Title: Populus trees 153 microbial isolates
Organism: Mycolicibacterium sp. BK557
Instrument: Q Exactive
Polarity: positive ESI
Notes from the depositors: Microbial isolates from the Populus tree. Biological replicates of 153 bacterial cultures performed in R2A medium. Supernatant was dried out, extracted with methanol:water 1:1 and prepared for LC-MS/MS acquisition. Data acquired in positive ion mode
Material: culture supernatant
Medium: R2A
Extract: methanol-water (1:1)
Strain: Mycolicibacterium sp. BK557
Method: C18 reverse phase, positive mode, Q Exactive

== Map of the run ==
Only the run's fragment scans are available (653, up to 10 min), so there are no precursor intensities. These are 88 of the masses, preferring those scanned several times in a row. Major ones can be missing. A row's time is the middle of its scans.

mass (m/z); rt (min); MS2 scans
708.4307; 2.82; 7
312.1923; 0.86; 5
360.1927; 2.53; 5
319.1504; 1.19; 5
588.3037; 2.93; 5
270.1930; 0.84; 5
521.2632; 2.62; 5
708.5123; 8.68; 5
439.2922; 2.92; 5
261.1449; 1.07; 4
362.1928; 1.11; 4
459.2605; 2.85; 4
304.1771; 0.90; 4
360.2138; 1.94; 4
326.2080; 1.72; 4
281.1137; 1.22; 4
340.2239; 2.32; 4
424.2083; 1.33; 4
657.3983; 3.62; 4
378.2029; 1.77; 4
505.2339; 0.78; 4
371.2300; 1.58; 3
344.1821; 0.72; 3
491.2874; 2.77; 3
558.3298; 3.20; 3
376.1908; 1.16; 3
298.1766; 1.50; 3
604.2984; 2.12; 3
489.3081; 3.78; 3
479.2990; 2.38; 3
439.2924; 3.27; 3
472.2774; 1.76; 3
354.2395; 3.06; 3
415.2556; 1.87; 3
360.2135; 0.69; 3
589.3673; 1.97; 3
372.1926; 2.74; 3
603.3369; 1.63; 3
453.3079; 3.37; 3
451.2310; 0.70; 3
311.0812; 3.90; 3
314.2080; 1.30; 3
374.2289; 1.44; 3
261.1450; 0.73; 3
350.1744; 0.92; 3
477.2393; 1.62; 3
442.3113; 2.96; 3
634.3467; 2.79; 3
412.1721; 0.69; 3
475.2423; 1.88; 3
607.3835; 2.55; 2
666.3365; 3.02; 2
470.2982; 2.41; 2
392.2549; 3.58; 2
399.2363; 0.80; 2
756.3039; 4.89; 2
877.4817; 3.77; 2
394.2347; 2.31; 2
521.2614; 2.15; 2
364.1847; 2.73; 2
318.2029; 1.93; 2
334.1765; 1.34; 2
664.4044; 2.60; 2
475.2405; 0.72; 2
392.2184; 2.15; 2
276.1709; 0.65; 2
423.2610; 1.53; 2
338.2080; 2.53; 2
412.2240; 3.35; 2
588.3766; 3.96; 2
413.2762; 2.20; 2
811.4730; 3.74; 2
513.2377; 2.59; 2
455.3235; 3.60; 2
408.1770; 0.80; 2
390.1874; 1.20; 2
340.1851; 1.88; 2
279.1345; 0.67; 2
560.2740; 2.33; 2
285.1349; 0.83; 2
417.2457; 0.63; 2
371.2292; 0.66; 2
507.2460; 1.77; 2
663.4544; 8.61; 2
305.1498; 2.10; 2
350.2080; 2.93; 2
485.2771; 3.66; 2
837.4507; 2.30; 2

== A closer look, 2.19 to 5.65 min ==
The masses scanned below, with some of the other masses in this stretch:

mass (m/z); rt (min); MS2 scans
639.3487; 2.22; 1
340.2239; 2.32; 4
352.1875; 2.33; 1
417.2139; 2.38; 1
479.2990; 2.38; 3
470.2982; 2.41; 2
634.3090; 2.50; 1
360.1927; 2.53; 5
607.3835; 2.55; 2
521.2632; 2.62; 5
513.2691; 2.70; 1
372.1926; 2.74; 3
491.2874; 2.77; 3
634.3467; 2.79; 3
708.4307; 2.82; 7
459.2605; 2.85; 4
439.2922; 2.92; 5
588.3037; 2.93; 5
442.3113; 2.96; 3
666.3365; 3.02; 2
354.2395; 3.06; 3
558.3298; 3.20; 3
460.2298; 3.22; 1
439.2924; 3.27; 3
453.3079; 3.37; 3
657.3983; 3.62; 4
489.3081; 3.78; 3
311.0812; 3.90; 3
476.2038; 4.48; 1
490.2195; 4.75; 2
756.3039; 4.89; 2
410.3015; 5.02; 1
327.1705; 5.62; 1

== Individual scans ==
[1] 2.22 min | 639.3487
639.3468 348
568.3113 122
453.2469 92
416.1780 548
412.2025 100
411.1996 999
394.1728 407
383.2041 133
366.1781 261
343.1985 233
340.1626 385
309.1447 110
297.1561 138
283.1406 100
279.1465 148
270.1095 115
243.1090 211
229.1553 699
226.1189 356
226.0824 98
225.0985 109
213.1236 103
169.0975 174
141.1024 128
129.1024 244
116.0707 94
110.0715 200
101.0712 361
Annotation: C28H47N8O9+; most likely C28H46N8O9 as [M+H]+. No structure assigned. Confidence 0.97.
Fragment ions:
- 101.0712: C4H9N2O+
- 110.0715: C5H8N3+
- 116.0707: C5H10NO2+
- 141.1024: C7H13N2O+
- 169.0975: C8H13N2O2+
- 213.1236: C10H17N2O3+
- 225.0985: C9H13N4O3+
- 226.0824: C9H12N3O4+
- 226.1189: C10H16N3O3+
- 229.1553: C11H21N2O3+
- 243.1090: C9H15N4O4+
- 309.1447: C15H21N2O5+
- 340.1626: C14H22N5O5+
- 366.1781: C16H24N5O5+
- 394.1728: C17H24N5O6+
- 411.1996: C17H27N6O6+
- 416.1780: C16H26N5O8+
- 639.3468: C28H47N8O9+ (precursor)

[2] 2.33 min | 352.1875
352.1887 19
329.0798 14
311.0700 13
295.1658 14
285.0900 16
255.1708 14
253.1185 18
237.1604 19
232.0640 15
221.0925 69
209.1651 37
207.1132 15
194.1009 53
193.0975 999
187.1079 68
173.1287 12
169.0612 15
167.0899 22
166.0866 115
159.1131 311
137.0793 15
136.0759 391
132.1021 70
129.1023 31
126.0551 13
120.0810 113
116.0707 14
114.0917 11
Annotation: C17H26N3O5+; most likely C17H25N3O5 as [M+H]+. No structure assigned. Confidence 0.96.
Fragment ions:
- 120.0810: C8H10N+
- 132.1021: C6H14NO2+
- 136.0759: C8H10NO+
- 159.1131: C7H15N2O2+ (C10H11NO3 lost)
- 166.0866: C9H12NO2+ (C8H14N2O3 lost)
- 187.1079: C8H15N2O3+ (C9H11NO2 lost)
- 193.0975: C10H13N2O2+ (C7H13NO3 lost)
- 221.0925: C11H13N2O3+ (C6H13NO2 lost)
- 352.1887: C17H26N3O5+ (precursor)
Structure candidates for C17H25N3O5 [M+H]+, most likely first:
- 0.11 Gly-Tyr-Ile, CCC(C)C(NC(=O)C(Cc1ccc(O)cc1)NC(=O)CN)C(=O)O
- 0.10 Gly-Tyr-Leu, CC(C)CC(NC(=O)C(Cc1ccc(O)cc1)NC(=O)CN)C(=O)O
- 0.79 none of these

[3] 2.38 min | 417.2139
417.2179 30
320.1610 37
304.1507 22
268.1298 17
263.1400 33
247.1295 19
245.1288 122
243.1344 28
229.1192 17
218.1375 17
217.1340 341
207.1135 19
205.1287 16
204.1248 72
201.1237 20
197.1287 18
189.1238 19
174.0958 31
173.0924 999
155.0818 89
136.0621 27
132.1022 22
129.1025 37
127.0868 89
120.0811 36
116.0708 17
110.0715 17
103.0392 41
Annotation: C21H29N4O5+; most likely C21H28N4O5 as [M+H]+. No structure assigned. Confidence 0.98.
Fragment ions:
- 103.0392: C4H7O3+
- 127.0868: C6H11N2O+
- 155.0818: C7H11N2O2+
- 173.0924: C7H13N2O3+
- 217.1340: C13H17N2O+
- 245.1288: C14H17N2O2+ (C7H12N2O3 lost)
- 417.2179: C21H29N4O5+ (precursor)
Structure candidates for C21H28N4O5 [M+H]+, most likely first:
- 0.52 O=C(O)CNC(=O)C1CCCN1C(=O)C(Cc1ccccc1)NC(=O)C1CCCN1
- 0.48 none of these

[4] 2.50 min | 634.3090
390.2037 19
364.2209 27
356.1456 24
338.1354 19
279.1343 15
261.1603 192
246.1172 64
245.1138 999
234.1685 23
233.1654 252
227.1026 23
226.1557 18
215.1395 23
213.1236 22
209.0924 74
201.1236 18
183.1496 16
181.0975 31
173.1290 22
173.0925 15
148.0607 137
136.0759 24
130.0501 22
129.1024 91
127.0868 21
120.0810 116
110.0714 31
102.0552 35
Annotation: Ion formula C30H44N5O10+; adduct and structure open. Confidence 0.97. Likely class: Polypeptides.
Fragment ions:
- 120.0810: C8H10N+
- 148.0607: C5H10NO4+
- 209.0924: C10H13N2O3+
- 233.1654: C14H21N2O+
- 245.1138: C10H17N2O5+
- 261.1603: C15H21N2O2+

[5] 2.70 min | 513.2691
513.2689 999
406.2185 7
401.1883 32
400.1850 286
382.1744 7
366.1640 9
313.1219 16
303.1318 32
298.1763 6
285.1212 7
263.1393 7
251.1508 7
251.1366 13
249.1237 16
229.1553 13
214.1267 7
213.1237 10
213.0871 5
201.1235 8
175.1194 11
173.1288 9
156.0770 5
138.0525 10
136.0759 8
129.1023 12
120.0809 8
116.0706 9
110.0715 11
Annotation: C25H38N4NaO6+; most likely C25H38N4O6 as [M+Na]+. No structure assigned. Confidence 0.99.
Fragment ions:
- 229.1553: C11H21N2O3+
- 249.1237: C13H17N2O3+
- 251.1366: C11H20N2NaO3+
- 303.1318: C14H20N2NaO4+
- 313.1219: C22H17O2+
- 400.1850: C19H27N3NaO5+ (C6H11NO lost)
- 513.2689: C25H38N4NaO6+ (precursor)

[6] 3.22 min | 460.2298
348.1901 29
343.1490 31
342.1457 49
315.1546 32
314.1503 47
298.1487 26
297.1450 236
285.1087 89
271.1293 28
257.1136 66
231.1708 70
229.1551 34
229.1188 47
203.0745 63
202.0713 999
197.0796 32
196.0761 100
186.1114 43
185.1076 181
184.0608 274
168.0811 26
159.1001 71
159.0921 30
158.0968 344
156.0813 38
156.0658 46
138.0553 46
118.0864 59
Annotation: C20H34N3O9+; most likely C20H33N3O9 as [M+H]+. No structure assigned. Confidence 0.96. Likely class: Carboxylic acids and derivatives.
Fragment ions:
- 118.0864: C5H12NO2+
- 138.0553: C7H8NO2+
- 156.0658: C7H10NO3+
- 158.0968: C11H12N+
- 184.0608: C8H10NO4+
- 185.1076: C12H13N2+
- 196.0761: C13H10NO+
- 202.0713: C8H12NO5+
- 229.1188: C10H17N2O4+
- 231.1708: C11H23N2O3+
- 257.1136: C11H17N2O5+
- 285.1087: C12H17N2O6+ (C8H17NO3 lost)
- 297.1450: C14H21N2O5+ (C6H13NO4 lost)
- 314.1503: C17H20N3O3+
- 342.1457: C18H20N3O4+

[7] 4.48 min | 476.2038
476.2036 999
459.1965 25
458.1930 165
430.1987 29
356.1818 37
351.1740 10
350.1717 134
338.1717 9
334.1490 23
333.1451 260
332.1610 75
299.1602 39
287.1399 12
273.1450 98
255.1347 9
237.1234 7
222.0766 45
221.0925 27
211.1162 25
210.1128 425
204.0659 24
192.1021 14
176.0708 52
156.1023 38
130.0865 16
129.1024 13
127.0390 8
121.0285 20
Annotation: C23H30N3O8+; most likely C23H29N3O8 as [M+H]+. No structure assigned. Confidence 0.91.
Fragment ions:
- 121.0285: C7H5O2+
- 156.1023: C8H14NO2+
- 176.0708: C10H10NO2+
- 204.0659: C11H10NO3+
- 210.1128: C11H16NO3+
- 221.0925: C11H13N2O3+
- 222.0766: C11H12NO4+
- 273.1450: C12H21N2O5+
- 299.1602: C14H23N2O5+ (C9H7NO3 lost)
- 332.1610: C17H22N3O4+ (C6H8O4 lost)
- 333.1451: C17H21N2O5+ (C6H9NO3 lost)
- 350.1717: C17H24N3O5+ (C6H6O3 lost)
- 356.1818: C16H26N3O6+ (C7H4O2 lost)
- 430.1987: C22H28N3O6+ (CH2O2 lost)
- 458.1930: C23H28N3O7+ (H2O lost)
- 476.2036: C23H30N3O8+ (precursor)
Structure candidates for C23H29N3O8 [M+H]+, most likely first:
- 0.17 CC1OC(c2ccccc2O)=NC1C(=O)NC(CCCCNC(=O)C=CCCC(=O)O)C(=O)O (in silico)
- 0.83 none of these

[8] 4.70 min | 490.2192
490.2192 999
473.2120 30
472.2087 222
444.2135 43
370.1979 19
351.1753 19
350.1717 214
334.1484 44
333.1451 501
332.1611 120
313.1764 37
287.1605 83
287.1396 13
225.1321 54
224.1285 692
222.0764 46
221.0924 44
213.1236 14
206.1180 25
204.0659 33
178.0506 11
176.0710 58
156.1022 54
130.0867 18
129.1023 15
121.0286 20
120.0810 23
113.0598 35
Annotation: C24H32N3O8+; most likely C24H31N3O8 as [M+H]+. No structure assigned. Confidence 0.90. Likely class: Carboxylic acids and derivatives.
Fragment ions:
- 113.0598: C6H9O2+
- 156.1022: C8H14NO2+
- 176.0710: C10H10NO2+
- 204.0659: C11H10NO3+
- 221.0924: C11H13N2O3+
- 222.0764: C11H12NO4+
- 224.1285: C12H18NO3+
- 287.1605: C13H23N2O5+
- 313.1764: C15H25N2O5+ (C9H7NO3 lost)
- 332.1611: C17H22N3O4+ (C7H10O4 lost)
- 333.1451: C17H21N2O5+ (C7H11NO3 lost)
- 350.1717: C17H24N3O5+ (C7H8O3 lost)
- 444.2135: C23H30N3O6+ (CH2O2 lost)
- 472.2087: C24H30N3O7+ (H2O lost)
- 490.2192: C24H32N3O8+ (precursor)

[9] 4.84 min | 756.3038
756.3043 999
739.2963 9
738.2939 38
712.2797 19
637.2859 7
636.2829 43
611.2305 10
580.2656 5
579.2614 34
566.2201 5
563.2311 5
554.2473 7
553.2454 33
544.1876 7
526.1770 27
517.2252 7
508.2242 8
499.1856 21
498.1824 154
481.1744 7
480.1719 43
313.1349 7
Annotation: Best formula C32H43F2N7O12 as [M+H]+; not identified further.
Fragment ions:
- 738.2939: C32H42F2N7O11+ (H2O lost)
- 756.3043: C32H44F2N7O12+ (precursor)

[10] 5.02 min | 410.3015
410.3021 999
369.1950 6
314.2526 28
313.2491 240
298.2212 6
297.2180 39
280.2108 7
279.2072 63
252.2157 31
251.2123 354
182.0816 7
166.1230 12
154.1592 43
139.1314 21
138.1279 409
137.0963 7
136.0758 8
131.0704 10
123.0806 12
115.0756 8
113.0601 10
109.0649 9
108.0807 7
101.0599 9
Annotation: C22H40N3O4+; most likely C22H39N3O4 as [M+H]+. No structure assigned. Confidence 0.90. Likely class: Carboxylic acids and derivatives.
Fragment ions:
- 138.1279: C9H16N+
- 154.1592: C10H20N+
- 251.2123: C15H27N2O+ (C7H13NO3 lost)
- 279.2072: C16H27N2O2+ (C6H13NO2 lost)
- 297.2180: C16H29N2O3+ (C6H11NO lost)
- 313.2491: C17H33N2O3+ (C5H7NO lost)
- 410.3021: C22H40N3O4+ (precursor)

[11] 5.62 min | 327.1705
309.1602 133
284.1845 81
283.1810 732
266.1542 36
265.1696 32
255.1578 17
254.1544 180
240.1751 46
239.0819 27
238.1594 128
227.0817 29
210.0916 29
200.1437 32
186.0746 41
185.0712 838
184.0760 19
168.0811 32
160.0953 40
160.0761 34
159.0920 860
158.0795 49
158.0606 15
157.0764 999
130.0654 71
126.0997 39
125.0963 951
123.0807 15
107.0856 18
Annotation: C19H23N2O3+; most likely C19H22N2O3 as [M+H]+. No structure assigned. Confidence 0.87.
Fragment ions:
- 125.0963: C8H13O+
- 130.0654: C9H8N+ (C10H15NO3 lost)
- 157.0764: C10H9N2+ (C9H14O3 lost)
- 159.0920: C10H11N2+ (C9H12O3 lost)
- 185.0712: C11H9N2O+ (C8H14O2 lost)
- 238.1594: C17H20N+ (C2H3NO3 lost)
- 240.1751: C17H22N+ (C2HNO3 lost)
- 254.1544: C17H20NO+ (C2H3NO2 lost)
- 283.1810: C18H23N2O+ (CO2 lost)
- 309.1602: C19H21N2O2+ (H2O lost)

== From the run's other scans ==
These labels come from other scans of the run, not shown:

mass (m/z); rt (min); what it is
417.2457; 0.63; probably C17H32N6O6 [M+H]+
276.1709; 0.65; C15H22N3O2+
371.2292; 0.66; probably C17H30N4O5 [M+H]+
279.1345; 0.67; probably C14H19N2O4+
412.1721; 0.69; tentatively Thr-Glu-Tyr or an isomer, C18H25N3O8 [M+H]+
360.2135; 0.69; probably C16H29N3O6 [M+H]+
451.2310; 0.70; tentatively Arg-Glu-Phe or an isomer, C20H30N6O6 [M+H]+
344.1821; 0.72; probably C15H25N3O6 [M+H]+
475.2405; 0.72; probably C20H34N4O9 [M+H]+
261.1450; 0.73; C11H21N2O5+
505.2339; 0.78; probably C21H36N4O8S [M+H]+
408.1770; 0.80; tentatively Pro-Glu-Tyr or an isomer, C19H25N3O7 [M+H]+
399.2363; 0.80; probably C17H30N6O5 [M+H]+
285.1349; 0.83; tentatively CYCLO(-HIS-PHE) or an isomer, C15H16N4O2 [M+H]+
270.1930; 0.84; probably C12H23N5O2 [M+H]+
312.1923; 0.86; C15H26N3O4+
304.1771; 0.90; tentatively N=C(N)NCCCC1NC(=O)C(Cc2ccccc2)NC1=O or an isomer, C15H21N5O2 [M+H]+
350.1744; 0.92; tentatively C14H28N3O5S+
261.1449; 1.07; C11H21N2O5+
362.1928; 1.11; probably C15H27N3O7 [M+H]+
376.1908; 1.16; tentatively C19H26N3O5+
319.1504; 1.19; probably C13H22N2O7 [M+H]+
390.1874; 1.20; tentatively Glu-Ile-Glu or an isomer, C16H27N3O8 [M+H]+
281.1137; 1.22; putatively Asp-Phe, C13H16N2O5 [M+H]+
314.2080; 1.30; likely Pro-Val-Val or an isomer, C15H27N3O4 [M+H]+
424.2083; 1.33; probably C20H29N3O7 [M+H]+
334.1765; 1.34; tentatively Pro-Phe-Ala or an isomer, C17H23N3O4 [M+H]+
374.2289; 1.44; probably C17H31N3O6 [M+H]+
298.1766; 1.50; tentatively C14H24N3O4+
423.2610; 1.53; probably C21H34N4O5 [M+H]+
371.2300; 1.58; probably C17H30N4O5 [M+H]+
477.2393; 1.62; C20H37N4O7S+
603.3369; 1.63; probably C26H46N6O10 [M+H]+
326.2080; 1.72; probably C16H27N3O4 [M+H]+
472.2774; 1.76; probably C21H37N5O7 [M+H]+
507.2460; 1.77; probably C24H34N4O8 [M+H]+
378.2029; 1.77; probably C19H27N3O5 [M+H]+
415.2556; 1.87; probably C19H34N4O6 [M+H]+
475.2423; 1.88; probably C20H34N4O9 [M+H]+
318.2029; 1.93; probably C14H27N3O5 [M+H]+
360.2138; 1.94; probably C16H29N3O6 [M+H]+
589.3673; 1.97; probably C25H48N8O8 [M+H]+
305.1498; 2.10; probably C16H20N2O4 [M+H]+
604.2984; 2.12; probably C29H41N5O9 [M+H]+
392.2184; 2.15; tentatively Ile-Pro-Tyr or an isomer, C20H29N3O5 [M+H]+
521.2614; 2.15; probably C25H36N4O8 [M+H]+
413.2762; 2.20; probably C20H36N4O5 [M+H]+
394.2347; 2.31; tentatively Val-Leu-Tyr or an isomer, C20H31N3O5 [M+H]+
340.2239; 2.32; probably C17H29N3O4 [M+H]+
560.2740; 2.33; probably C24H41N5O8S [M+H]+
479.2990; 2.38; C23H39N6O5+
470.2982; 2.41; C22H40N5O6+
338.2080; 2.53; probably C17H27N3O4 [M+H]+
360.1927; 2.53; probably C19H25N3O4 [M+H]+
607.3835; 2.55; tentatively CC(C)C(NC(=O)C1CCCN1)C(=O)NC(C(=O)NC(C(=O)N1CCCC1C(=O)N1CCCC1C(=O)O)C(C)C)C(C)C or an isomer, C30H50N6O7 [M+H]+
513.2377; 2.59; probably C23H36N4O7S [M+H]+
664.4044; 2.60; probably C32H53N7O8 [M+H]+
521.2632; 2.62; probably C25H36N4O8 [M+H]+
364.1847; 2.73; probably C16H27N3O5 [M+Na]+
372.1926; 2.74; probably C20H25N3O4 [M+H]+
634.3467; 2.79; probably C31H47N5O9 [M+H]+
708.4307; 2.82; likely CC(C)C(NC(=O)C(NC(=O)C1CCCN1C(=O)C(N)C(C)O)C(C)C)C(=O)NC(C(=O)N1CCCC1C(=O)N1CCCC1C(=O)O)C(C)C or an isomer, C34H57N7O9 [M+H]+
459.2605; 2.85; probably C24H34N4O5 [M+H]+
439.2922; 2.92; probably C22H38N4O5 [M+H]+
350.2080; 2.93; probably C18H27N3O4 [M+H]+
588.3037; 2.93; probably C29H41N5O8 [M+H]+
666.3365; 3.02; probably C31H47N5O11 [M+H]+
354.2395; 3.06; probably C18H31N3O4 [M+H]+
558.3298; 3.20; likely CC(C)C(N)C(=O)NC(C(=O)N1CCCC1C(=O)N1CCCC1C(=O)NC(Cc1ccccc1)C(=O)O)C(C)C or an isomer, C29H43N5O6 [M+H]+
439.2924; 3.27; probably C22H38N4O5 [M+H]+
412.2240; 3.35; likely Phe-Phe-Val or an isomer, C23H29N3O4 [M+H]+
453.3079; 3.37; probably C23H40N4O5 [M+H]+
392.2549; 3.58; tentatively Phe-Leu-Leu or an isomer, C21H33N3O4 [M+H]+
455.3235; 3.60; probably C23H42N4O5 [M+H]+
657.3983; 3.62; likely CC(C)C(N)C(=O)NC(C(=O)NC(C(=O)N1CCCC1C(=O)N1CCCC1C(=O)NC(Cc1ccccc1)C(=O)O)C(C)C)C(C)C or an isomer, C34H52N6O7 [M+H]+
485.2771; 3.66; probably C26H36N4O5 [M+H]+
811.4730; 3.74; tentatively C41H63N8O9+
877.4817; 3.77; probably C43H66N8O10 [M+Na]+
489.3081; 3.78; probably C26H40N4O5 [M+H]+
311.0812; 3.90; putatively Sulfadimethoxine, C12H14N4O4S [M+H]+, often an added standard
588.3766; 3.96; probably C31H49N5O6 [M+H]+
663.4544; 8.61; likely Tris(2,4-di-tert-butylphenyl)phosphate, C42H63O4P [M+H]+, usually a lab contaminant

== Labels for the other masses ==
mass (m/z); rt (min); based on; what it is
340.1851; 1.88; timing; probably [M+Na]+ of the molecule that gives 318.2029 (C14H27N3O5)
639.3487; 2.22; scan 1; probably C28H46N8O9 [M+H]+
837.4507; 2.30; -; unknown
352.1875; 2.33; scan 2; probably C17H25N3O5 [M+H]+
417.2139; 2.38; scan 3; probably C21H28N4O5 [M+H]+
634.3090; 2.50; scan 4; C30H44N5O10+
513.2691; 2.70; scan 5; probably C25H38N4O6 [M+Na]+
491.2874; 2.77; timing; probably [M+H]+ of the molecule that gives 513.2691 (C25H38N4O6)
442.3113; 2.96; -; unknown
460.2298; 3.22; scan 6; probably C20H33N3O9 [M+H]+
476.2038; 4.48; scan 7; probably C23H29N3O8 [M+H]+
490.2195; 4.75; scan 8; probably C24H31N3O8 [M+H]+
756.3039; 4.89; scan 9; probably C32H43F2N7O12 [M+H]+
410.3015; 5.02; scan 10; probably C22H39N3O4 [M+H]+
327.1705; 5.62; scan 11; probably C19H22N2O3 [M+H]+
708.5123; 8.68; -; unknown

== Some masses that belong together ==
- At 1.93 min, 2 masses probably come from one molecule, C14H27N3O5: 318.2029 [M+H]+ and 340.1851 [M+Na]+.
- At 2.70 min, 2 masses probably come from one molecule, C25H38N4O6: 513.2691 [M+Na]+ and 491.2874 [M+H]+.